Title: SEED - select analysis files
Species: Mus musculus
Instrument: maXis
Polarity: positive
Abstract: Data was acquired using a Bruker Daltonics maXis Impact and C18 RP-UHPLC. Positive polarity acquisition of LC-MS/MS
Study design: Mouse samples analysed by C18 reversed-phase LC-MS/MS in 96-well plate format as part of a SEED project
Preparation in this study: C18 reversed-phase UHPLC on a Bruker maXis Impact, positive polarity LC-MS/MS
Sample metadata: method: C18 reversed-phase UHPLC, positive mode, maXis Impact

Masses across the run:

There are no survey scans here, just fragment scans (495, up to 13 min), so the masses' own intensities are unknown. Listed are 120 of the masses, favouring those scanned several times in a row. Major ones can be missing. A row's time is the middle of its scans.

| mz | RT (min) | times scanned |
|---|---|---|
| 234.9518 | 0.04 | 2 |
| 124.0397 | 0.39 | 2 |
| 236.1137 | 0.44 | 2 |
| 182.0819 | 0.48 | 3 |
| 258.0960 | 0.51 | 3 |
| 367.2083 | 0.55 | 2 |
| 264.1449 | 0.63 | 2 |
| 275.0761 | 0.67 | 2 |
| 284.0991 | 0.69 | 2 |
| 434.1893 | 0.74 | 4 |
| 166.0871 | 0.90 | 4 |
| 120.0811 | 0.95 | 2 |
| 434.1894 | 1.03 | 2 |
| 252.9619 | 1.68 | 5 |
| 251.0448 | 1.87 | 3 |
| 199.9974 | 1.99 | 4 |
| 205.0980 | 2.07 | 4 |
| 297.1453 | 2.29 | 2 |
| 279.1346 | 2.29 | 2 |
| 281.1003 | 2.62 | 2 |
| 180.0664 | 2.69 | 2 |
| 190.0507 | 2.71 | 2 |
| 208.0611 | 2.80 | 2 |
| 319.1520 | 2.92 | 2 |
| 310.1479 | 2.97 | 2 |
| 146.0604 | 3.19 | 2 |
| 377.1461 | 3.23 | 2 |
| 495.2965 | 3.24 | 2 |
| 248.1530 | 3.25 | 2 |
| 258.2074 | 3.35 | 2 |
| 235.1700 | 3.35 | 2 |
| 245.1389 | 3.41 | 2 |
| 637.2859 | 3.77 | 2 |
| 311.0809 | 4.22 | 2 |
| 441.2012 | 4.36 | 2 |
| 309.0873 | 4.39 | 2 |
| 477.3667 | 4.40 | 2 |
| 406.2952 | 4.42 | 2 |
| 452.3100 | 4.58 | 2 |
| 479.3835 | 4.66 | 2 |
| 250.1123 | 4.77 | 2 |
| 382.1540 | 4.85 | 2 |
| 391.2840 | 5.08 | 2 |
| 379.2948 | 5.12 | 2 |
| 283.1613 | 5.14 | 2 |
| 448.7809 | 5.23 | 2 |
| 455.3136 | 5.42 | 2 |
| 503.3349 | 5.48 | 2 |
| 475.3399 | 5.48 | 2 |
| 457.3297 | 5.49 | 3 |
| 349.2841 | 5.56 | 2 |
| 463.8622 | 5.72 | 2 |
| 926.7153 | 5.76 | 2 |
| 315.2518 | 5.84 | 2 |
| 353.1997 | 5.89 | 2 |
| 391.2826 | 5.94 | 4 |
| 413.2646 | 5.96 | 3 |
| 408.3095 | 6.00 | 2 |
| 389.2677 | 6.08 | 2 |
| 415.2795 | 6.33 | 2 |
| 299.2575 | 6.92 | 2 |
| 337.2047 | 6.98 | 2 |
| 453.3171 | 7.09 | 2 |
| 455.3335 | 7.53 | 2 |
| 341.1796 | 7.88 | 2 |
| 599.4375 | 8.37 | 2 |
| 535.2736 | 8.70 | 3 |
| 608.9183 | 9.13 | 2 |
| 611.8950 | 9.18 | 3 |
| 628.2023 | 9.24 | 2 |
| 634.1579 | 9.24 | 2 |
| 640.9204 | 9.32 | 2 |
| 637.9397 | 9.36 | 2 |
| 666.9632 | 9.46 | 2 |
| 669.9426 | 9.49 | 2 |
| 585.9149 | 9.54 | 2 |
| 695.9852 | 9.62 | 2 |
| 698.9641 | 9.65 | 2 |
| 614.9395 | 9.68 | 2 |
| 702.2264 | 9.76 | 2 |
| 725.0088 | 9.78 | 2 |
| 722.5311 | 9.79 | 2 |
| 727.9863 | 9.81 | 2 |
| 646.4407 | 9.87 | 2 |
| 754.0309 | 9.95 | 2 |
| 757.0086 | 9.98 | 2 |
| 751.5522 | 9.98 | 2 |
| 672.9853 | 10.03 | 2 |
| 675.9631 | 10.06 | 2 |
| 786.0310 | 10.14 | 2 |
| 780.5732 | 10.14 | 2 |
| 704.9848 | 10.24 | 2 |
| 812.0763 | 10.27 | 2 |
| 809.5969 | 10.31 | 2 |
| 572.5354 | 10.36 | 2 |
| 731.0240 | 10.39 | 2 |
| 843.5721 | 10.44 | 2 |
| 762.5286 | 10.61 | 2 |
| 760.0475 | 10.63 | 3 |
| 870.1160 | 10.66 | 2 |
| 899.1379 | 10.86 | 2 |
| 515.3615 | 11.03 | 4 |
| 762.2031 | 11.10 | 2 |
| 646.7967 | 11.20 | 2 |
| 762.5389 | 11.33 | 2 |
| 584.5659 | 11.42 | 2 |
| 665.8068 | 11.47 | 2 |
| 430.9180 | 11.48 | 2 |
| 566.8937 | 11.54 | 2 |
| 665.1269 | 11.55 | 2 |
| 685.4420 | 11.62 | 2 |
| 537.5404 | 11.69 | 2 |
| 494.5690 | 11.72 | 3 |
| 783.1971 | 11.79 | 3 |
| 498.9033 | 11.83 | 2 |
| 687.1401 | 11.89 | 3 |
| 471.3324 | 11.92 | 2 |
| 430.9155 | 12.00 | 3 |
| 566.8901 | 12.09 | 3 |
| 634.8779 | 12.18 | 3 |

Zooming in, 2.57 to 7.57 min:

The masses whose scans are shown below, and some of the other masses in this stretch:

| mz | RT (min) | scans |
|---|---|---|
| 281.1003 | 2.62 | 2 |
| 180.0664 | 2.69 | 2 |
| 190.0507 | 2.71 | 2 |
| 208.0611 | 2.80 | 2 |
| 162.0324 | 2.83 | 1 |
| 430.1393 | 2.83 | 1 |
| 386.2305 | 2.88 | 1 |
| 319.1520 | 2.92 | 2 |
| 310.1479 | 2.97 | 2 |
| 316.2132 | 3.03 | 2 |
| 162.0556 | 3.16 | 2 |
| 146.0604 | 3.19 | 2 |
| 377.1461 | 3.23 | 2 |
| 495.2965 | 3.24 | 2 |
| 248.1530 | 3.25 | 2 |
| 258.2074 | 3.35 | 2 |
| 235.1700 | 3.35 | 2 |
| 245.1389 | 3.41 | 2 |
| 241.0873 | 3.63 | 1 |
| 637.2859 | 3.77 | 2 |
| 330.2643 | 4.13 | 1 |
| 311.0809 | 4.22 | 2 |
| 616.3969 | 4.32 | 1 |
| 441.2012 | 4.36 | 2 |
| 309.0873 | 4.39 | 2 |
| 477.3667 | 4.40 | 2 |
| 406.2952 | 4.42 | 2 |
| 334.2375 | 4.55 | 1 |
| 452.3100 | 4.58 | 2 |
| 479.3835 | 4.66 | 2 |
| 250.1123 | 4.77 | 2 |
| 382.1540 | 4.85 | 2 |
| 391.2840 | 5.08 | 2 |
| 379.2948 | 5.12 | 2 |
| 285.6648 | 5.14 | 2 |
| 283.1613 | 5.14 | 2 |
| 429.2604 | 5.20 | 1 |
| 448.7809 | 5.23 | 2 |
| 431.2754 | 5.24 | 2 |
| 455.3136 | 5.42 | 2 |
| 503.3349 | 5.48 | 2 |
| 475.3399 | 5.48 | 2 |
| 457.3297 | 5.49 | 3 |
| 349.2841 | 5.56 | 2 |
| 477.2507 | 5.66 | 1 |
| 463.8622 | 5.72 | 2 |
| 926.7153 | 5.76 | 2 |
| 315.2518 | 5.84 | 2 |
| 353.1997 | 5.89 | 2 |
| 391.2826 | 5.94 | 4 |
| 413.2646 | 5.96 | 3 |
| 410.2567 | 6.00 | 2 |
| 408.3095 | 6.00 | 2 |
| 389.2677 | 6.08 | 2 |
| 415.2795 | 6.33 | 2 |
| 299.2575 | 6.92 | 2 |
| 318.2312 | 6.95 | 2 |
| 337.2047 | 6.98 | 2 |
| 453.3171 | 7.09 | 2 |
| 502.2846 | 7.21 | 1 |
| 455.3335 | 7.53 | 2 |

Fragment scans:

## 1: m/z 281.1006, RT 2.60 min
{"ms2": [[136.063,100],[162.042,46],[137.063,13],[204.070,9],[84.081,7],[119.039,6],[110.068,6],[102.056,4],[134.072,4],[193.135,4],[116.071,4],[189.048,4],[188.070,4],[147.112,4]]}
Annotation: Tentatively 3-hydroxy-2-(7H-purin-6-ylcarbamoylamino)butanoic acid, CC(O)C(NC(=O)Nc1ncnc2nc[nH]c12)C(=O)O (C10H12N6O4, [M+H]+). (p = 0.62).
Peak formulas, by exact mass: 84.081: C5H10N+; 102.056: C4H8NO2+; 116.071: C5H10NO2+; 134.072: C7H8N3+; 136.063: C5H6N5+; 162.042: C6H4N5O+
Chance of each structure for C10H12N6O4 [M+H]+: 3-hydroxy-2-(7H-purin-6-ylcarbamoylamino)butanoic acid, CC(O)C(NC(=O)Nc1ncnc2nc[nH]c12)C(=O)O: 0.62; something else: 0.38

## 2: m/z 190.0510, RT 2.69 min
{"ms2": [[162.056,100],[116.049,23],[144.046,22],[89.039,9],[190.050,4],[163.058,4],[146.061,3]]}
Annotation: Likely Kynurenic acid, O=C(O)c1cc(=O)c2ccccc2[nH]1 (C10H7NO3, [M+H]+). (p = 0.79). Likely class: Quinolines and derivatives.
Peak formulas, by exact mass: 89.039: C7H5+; 116.049: C8H6N+; 144.046: C9H6NO+; 162.056: C9H8NO2+; 190.050: C10H8NO3+ precursor
Chance of each structure for C10H7NO3 [M+H]+: Kynurenic acid, O=C(O)c1cc(=O)c2ccccc2[nH]1: 0.79; 8-hydroxy-2-quinolinecarboxylic acid, O=C(O)c1ccc2cccc(O)c2n1: 0.05; something else: 0.16

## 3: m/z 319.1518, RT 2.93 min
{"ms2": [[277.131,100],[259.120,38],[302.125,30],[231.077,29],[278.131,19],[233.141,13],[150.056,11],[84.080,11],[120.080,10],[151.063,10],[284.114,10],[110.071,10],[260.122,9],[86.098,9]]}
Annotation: Best ion formula, uncertain: C14H19N6O3+. This scan alone may not settle the call. (p = 0.75).
Peak formulas, by exact mass: 84.080: C5H10N+; 86.098: C5H12N+; 110.071: C5H8N3+; 120.080: C8H10N+; 150.056: C8H8NO2+; 231.077: C12H11N2O3+; 233.141: C12H17N4O+; 259.120: C13H15N4O2+; 277.131: C13H17N4O3+; 284.114: C14H14N5O2+; 302.125: C14H16N5O3+

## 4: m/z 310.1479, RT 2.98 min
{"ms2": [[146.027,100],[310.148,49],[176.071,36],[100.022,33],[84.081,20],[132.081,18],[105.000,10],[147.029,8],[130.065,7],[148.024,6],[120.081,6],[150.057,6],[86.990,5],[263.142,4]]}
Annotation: Ion C16H24NO3S+, likely [M+H]+ of C16H23NO3S; structure open. (p = 0.75).
Peak formulas, by exact mass: 84.081: C5H10N+; 86.990: C3H3OS+; 100.022: C4H6NS+; 105.000: C3H5O2S+; 120.081: C8H10N+; 130.065: C9H8N+; 132.081: C9H10N+; 146.027: C5H8NO2S+; 150.057: C5H12NO2S+; 176.071: C10H10NO2+; 310.148: C16H24NO3S+ precursor
Chance of each structure for C16H23NO3S [M+H]+: CCC(C)(C)c1ccc(OCC2NC(C(=O)O)CS2)cc1: 0.33; Cc1ccc(C(C)(C)C)c(OCC2NC(C(=O)O)CS2)c1: 0.06; something else: 0.61

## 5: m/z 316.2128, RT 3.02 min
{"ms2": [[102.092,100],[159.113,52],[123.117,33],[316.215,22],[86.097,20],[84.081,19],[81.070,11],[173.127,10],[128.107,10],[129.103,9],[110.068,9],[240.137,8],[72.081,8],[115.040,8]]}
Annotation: Ion C16H30NO5+, likely [M+H]+ of C16H29NO5; structure open. This scan alone may not settle the call. (p = 0.83).
Peak formulas, by exact mass: 72.081: C4H10N+; 81.070: C6H9+; 84.081: C5H10N+; 86.097: C5H12N+; 102.092: C5H12NO+; 115.040: C5H7O3+; 123.117: C9H15+; 128.107: C7H14NO+; 316.215: C16H30NO5+ precursor
Chance of each structure for C16H29NO5 [M+H]+: COC(=O)CCC(=O)OCCN1C(C)(C)CC(O)CC1(C)C: 0.09; CC1(C)CC(OC(=O)CCCC(=O)O)CC(C)(C)N1CCO (in silico): 0.03; something else: 0.88

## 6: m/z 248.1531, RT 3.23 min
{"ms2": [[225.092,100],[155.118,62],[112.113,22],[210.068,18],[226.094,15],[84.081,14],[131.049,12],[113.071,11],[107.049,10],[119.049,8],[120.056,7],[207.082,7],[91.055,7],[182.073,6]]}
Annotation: Low-mass fragments fit 112.113 C7H14N+, 84.081 C5H10N+.

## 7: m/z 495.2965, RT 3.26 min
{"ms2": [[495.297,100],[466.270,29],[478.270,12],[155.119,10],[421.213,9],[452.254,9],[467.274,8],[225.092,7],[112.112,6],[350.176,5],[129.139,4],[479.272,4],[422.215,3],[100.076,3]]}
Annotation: Ion C28H39N4O4+, likely [M+H]+ of C28H38N4O4; structure open. (p = 0.77). Likely class: Macrolactams.
Peak formulas, by exact mass: 100.076: C5H10NO+; 112.112: C7H14N+; 129.139: C7H17N2+; 155.119: C8H15N2O+; 225.092: C15H13O2+; 350.176: C22H24NO3+; 421.213: C25H29N2O4+; 452.254: C26H34N3O4+; 466.270: C27H36N3O4+; 478.270: C28H36N3O4+; 495.297: C28H39N4O4+ precursor
Chance of each structure for C28H38N4O4 [M+H]+: O=C1CC2NCCCNCCCCN(CCCN1)C(=O)CCc1ccc(O)c(c1)Oc1ccc2cc1 (in silico): 0.17; something else: 0.83

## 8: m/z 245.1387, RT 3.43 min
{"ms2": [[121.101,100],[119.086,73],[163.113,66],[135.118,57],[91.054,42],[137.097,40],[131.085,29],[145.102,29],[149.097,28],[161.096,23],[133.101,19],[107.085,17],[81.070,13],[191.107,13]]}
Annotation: Mass differences fit 3 H2O to 191.107. Low-mass fragments fit 135.118 C10H15+. Tentative formulas, best first: C13H17N4O+ 0.09.

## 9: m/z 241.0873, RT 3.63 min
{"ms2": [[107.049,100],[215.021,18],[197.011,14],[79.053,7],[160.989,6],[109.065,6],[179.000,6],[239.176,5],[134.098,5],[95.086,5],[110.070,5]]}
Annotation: Tentative formulas, best first: C15H13O3+ 0.53. The first would be C15H12O3 as [M+H]+. Assuming C15H13O3+: peaks explained: 109.065 C7H9O+, 107.049 C7H7O+, 79.053 C6H7+.

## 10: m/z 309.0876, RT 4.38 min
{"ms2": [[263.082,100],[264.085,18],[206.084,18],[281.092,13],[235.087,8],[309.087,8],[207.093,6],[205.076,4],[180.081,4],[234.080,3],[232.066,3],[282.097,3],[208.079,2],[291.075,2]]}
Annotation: Likely Flazin, O=C(O)c1cc2c([nH]c3ccccc32)c(-c2ccc(CO)o2)n1 (C17H12N2O4, [M+H]+). (p = 0.81). Likely class: Harmala alkaloids.
Peak formulas, by exact mass: 180.081: C13H10N+; 205.076: C14H9N2+; 207.093: C14H11N2+; 235.087: C15H11N2O+; 263.082: C16H11N2O2+; 281.092: C16H13N2O3+; 309.087: C17H13N2O4+ precursor
Chance of each structure for C17H12N2O4 [M+H]+: Flazin, O=C(O)c1cc2c([nH]c3ccccc32)c(-c2ccc(CO)o2)n1: 0.81; something else: 0.19

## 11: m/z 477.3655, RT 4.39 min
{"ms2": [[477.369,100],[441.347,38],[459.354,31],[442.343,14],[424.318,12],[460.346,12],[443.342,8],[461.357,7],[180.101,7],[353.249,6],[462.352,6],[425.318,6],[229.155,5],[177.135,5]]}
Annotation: Ion C28H49N2O4+, likely [M+H]+ of C28H48N2O4; structure open. (p = 0.86). Likely class: Steroids and steroid derivatives. This scan alone may not settle the call.
Peak formulas, by exact mass: 180.101: C10H14NO2+; 229.155: C11H21N2O3+; 424.318: C28H42NO2+; 441.347: C28H45N2O2+; 459.354: C28H47N2O3+; 460.346: C28H46NO4+; 477.369: C28H49N2O4+ precursor
Chance of each structure for C28H48N2O4 [M+H]+: CC(CCC(=O)NCCCCN)C1CCC2C3C(O)CC4CC(O)CCC4(C)C3CC(=O)C12C (in silico): 0.14; something else: 0.86

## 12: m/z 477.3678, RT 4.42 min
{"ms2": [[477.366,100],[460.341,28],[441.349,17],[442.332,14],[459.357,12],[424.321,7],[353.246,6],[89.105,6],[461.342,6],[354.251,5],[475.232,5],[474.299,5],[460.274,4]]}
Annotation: Best ion formula, uncertain: C28H49N2O4+. (p = 0.80).
Peak formulas, by exact mass: 353.246: C19H33N2O4+; 424.321: C28H42NO2+; 441.349: C28H45N2O2+; 442.332: C28H44NO3+; 459.357: C28H47N2O3+; 460.341: C28H46NO4+; 477.366: C28H49N2O4+ precursor

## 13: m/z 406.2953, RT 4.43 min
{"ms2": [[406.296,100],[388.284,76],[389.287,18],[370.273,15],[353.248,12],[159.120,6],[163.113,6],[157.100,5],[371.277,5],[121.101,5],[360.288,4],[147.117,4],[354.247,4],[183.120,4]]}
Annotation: Ion C24H40NO4+, likely [M+H]+ of C24H39NO4; structure open. (p = 0.82).
Peak formulas, by exact mass: 121.101: C9H13+; 147.117: C11H15+; 157.100: C12H13+; 163.113: C11H15O+; 353.248: C24H33O2+; 354.247: C23H32NO2+; 360.288: C23H38NO2+; 370.273: C24H36NO2+; 388.284: C24H38NO3+; 406.296: C24H40NO4+ precursor
Chance of each structure for C24H39NO4 [M+H]+: CC(CCC(=O)O)C1CCC2C3NC(=O)CC4CC(O)CCC4(C)C3CCC12C: 0.14; CC(CCC(=O)O)C1CCC2C3C(=NO)CC4CC(O)CCC4(C)C3CCC12C: 0.10; CC(CCC(=O)O)C1CCC2C3CCC4CC(O)CCC4(C)C3CC(=O)NC12C: 0.04; something else: 0.72

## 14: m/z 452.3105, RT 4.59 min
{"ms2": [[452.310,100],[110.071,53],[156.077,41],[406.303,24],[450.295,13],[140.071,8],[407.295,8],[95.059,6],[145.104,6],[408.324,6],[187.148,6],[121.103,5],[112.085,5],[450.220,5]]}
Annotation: Ion C24H42N3O5+, likely [M+H]+ of C24H41N3O5; structure open. (p = 0.71).
Peak formulas, by exact mass: 95.059: C5H7N2+; 110.071: C5H8N3+; 121.103: C9H13+; 140.071: C7H10NO2+; 156.077: C6H10N3O2+; 187.148: C14H19+; 406.303: C23H40N3O3+; 407.295: C23H39N2O4+; 408.324: C23H42N3O3+; 452.310: C24H42N3O5+ precursor
Chance of each structure for C24H41N3O5 [M+H]+: O=C(O)CCCCCCCCCCCCCCCCC(=O)NC(Cc1cnc[nH]1)C(=O)O (in silico): 0.22; something else: 0.78

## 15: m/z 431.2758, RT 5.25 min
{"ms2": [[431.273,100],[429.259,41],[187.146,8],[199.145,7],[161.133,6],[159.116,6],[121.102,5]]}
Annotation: Best ion formula, uncertain: C24H40NaO5+.

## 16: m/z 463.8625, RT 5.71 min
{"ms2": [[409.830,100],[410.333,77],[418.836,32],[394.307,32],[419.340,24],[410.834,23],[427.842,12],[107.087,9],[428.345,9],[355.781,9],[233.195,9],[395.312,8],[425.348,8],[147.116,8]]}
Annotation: Mass differences fit 2 H2O to 427.842, 3 H2O to 409.830. Low-mass fragments fit 107.087 C8H11+.

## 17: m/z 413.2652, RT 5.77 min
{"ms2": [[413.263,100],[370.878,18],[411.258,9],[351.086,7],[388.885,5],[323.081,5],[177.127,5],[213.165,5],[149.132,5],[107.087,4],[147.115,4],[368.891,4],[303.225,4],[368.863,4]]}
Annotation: Composition C24H38NaO4+; not identified further. This scan alone may not settle the call.

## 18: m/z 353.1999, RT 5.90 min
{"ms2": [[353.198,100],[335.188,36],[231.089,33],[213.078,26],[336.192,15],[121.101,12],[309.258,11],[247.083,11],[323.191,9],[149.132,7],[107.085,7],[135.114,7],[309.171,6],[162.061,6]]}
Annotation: Mass differences fit H2O to 335.188, CH2O to 323.191.

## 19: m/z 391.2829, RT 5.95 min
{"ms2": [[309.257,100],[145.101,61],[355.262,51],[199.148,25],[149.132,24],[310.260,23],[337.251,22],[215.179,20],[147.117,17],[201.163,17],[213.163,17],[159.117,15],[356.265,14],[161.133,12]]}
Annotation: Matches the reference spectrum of 12-Ketolithocholic acid. Formula C24H38O4, ion [M+H]+, structure CC(CCC(=O)O)C1CCC2C3CCC4CC(O)CCC4(C)C3CC(=O)C12C. (Steroids and steroid derivatives).
Peak formulas, by exact mass: 145.101: C11H13+; 147.117: C11H15+; 149.132: C11H17+; 159.117: C12H15+; 161.133: C12H17+; 199.148: C15H19+; 201.163: C15H21+; 213.163: C16H21+; 215.179: C16H23+; 309.257: C23H33+; 337.251: C24H33O+; 355.262: C24H35O2+

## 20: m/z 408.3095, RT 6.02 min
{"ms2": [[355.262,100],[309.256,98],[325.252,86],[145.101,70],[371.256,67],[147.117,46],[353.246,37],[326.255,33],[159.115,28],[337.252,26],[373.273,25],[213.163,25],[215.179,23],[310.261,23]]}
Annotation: Elutes with scan 19, and the two masses fit one molecule, C24H38O4, as [M+H]+ there and [M+NH4]+ here. Likely 12-Ketolithocholic acid, CC(CCC(=O)O)C1CCC2C3CCC4CC(O)CCC4(C)C3CC(=O)C12C or a close isomer (C24H38O4, [M+NH4]+). (p = 0.87). Likely class: Steroids and steroid derivatives.
Peak formulas, by exact mass: 145.101: C11H13+; 147.117: C11H15+; 159.115: C12H15+; 213.163: C16H21+; 215.179: C16H23+; 309.256: C23H33+; 325.252: C23H33O+; 337.252: C24H33O+; 355.262: C24H35O2+; 373.273: C24H37O3+
Chance of each structure for C24H38O4 [M+NH4]+: 12-Ketolithocholic acid, CC(CCC(=O)O)C1CCC2C3CCC4CC(O)CCC4(C)C3CC(=O)C12C: 0.40; 7alpha-hydroxy-3-oxo-5beta-cholan-24-oate, CC(CCC(=O)O)C1CCC2C3C(O)CC4CC(=O)CCC4(C)C3CCC12C: 0.08; 7beta-Hydroxy-12-oxo-5beta-cholan-24-oic Acid, CC(CCC(=O)O)C1CCC2C3C(O)CC4CCCCC4(C)C3CC(=O)C12C: 0.05; CC(CCC(=O)O)C1CCC2C3CC(=O)C4CC(O)CCC4(C)C3CCC12C: 0.03; something else: 0.44

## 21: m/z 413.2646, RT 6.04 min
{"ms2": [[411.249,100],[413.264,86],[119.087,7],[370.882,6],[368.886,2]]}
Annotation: Elutes with scan 19, and the two masses fit one molecule, C24H38O4, as [M+H]+ there and [M+Na]+ here. The ion is then C24H38NaO4+.

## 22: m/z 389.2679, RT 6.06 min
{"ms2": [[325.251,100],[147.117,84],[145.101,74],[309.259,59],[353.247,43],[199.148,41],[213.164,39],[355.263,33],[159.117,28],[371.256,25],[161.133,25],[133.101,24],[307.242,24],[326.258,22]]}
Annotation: Composition C24H37O4+; not identified further. (p = 0.98). Likely class: Steroids and steroid derivatives. This scan alone may not settle the call.
Peak formulas, by exact mass: 133.101: C10H13+; 145.101: C11H13+; 147.117: C11H15+; 159.117: C12H15+; 161.133: C12H17+; 199.148: C15H19+; 213.164: C16H21+; 307.242: C23H31+; 309.259: C23H33+; 325.251: C23H33O+; 353.247: C24H33O2+; 371.256: C24H35O3+

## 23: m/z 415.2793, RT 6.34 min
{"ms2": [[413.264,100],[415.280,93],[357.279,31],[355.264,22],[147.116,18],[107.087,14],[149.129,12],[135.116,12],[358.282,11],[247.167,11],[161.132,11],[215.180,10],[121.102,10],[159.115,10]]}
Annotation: Composition C24H40NaO4+; not identified further. (p = 1.00). Likely class: Steroids and steroid derivatives.
Peak formulas, by exact mass: 107.087: C8H11+; 121.102: C9H13+; 215.180: C16H23+; 415.280: C24H40NaO4+ precursor

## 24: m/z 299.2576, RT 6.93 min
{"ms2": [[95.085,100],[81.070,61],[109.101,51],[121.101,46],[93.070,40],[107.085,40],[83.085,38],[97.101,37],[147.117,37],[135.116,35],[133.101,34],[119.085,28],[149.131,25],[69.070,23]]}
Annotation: A weak lead: FA 18:1;O, C18H34O3, [M+H]+. (p = 0.51).
Peak formulas, by exact mass: 69.070: C5H9+; 81.070: C6H9+; 83.085: C6H11+; 93.070: C7H9+; 95.085: C7H11+; 97.101: C7H13+; 107.085: C8H11+; 109.101: C8H13+; 119.085: C9H11+; 121.101: C9H13+; 133.101: C10H13+; 135.116: C10H15+; 147.117: C11H15+; 149.131: C11H17+

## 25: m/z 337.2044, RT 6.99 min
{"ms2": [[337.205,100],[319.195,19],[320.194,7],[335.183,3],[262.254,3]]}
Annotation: Ion C19H30ClN2O+, likely [M+H]+ of C19H29ClN2O; structure open. This scan alone may not settle the call. (p = 0.73).
Peak formulas, by exact mass: 319.195: C19H28ClN2+; 337.205: C19H30ClN2O+ precursor
Chance of each structure for C19H29ClN2O [M+H]+: CN1CCN(CC(c2cccc(Cl)c2)C2(O)CCCCC2)CC1: 0.37; something else: 0.63

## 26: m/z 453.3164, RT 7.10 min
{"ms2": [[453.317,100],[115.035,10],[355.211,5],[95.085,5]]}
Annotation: Best ion formula, uncertain: C24H46NaO6+. (p = 0.51).
Peak formulas, by exact mass: 115.035: C3H8NaO3+; 355.211: C17H32NaO6+; 453.317: C24H46NaO6+ precursor
Chance of each structure for C24H46O6 [M+Na]+: Sorbitan stearate, CCCCCCCCCCCCCCCCCC(=O)OCC(O)C1OCC(O)C1O: 0.32; something else: 0.68

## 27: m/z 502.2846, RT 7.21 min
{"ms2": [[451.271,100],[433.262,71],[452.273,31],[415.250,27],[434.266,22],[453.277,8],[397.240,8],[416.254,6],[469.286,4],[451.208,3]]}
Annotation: Tentative formulas, best first: C25H44NO7S+ 0.24.

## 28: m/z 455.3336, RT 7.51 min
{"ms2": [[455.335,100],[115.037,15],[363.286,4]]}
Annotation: Ion C24H48NaO6+, likely [M+Na]+ of C24H48O6; structure open. This scan alone may not settle the call. (p = 0.82).
Peak formulas, by exact mass: 115.037: C3H8NaO3+; 455.335: C24H48NaO6+ precursor

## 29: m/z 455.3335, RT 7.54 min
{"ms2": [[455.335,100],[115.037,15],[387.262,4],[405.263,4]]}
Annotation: Ion C24H48NaO6+, likely [M+Na]+ of C24H48O6; structure open. This scan alone may not settle the call. (p = 0.82).
Peak formulas, by exact mass: 115.037: C3H8NaO3+; 455.335: C24H48NaO6+ precursor

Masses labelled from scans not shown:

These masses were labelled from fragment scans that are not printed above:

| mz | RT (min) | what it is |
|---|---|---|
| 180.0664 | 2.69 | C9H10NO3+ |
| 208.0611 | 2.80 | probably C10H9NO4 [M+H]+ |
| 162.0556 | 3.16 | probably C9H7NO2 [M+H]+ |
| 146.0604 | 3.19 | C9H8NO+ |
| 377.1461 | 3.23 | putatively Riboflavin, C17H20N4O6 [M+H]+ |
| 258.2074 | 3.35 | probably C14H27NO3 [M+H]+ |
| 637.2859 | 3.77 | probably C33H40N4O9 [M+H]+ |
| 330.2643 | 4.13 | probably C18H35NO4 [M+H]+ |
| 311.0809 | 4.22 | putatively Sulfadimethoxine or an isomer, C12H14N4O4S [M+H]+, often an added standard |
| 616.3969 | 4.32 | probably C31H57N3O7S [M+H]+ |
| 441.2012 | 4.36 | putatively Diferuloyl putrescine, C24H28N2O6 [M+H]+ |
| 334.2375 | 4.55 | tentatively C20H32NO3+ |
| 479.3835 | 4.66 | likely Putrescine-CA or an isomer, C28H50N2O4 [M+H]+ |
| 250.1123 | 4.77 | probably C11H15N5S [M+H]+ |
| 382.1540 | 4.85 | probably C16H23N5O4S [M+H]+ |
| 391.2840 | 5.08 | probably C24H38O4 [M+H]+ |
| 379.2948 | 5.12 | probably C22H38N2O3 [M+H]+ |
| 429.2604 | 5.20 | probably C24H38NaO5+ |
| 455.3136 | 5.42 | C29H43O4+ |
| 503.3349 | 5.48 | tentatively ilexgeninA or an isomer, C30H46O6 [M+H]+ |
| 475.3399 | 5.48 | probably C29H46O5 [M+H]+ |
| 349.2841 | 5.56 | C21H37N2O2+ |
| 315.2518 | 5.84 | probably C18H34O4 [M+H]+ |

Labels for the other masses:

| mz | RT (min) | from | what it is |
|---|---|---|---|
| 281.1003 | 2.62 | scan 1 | tentatively 3-hydroxy-2-(7H-purin-6-ylcarbamoylamino)butanoic acid, C10H12N6O4 [M+H]+ |
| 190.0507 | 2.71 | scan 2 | likely Kynurenic acid, C10H7NO3 [M+H]+ |
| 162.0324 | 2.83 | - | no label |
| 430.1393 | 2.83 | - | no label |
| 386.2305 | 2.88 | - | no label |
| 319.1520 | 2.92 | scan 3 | tentatively C14H19N6O3+ |
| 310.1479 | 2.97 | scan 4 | probably C16H23NO3S [M+H]+ |
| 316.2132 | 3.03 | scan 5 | probably C16H29NO5 [M+H]+ |
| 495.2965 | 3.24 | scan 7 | probably C28H38N4O4 [M+H]+ |
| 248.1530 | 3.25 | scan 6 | no label |
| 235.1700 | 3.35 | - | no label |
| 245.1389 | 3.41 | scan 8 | no label |
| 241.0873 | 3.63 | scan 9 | no label |
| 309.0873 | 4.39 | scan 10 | likely Flazin, C17H12N2O4 [M+H]+ |
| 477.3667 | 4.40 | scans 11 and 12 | probably C28H48N2O4 [M+H]+ |
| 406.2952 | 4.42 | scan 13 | probably C24H39NO4 [M+H]+ |
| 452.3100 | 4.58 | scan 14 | probably C24H41N3O5 [M+H]+ |
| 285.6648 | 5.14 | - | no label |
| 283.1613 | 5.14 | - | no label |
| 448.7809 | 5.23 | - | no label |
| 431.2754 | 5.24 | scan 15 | tentatively C24H40NaO5+ |
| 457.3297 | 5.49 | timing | probably [M+H-H2O]+ of the molecule that gives 475.3399 (C29H46O5) |
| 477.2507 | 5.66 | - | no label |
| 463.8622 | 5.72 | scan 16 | no label |
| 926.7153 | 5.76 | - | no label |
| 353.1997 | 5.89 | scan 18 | no label |
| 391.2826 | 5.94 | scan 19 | putatively 12-Ketolithocholic acid, C24H38O4 [M+H]+ |
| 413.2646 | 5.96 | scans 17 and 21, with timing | probably [M+Na]+ of the molecule that gives 391.2826 (putatively 12-Ketolithocholic acid) |
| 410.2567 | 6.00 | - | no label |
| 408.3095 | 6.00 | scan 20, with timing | probably [M+NH4]+ of the molecule that gives 391.2826 (putatively 12-Ketolithocholic acid) |
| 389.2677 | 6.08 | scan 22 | probably C24H37O4+ |
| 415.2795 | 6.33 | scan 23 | C24H40NaO4+ |
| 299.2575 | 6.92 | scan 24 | tentatively FA 18:1;O, C18H34O3 [M+H]+ |
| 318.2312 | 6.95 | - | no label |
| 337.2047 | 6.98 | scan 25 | probably C19H29ClN2O [M+H]+ |
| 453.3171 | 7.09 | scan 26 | tentatively C24H46NaO6+ |
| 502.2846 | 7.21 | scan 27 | no label |
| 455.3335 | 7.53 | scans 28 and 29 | probably C24H48O6 [M+Na]+ |

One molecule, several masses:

- At 5.48 min, 2 masses probably come from one molecule, C29H46O5: 475.3399 [M+H]+ and 457.3297 [M+H-H2O]+.
- At 5.94 min, 3 masses probably come from one molecule, putatively 12-Ketolithocholic acid (C24H38O4): 391.2826 [M+H]+, 413.2646 [M+Na]+ and 408.3095 [M+NH4]+.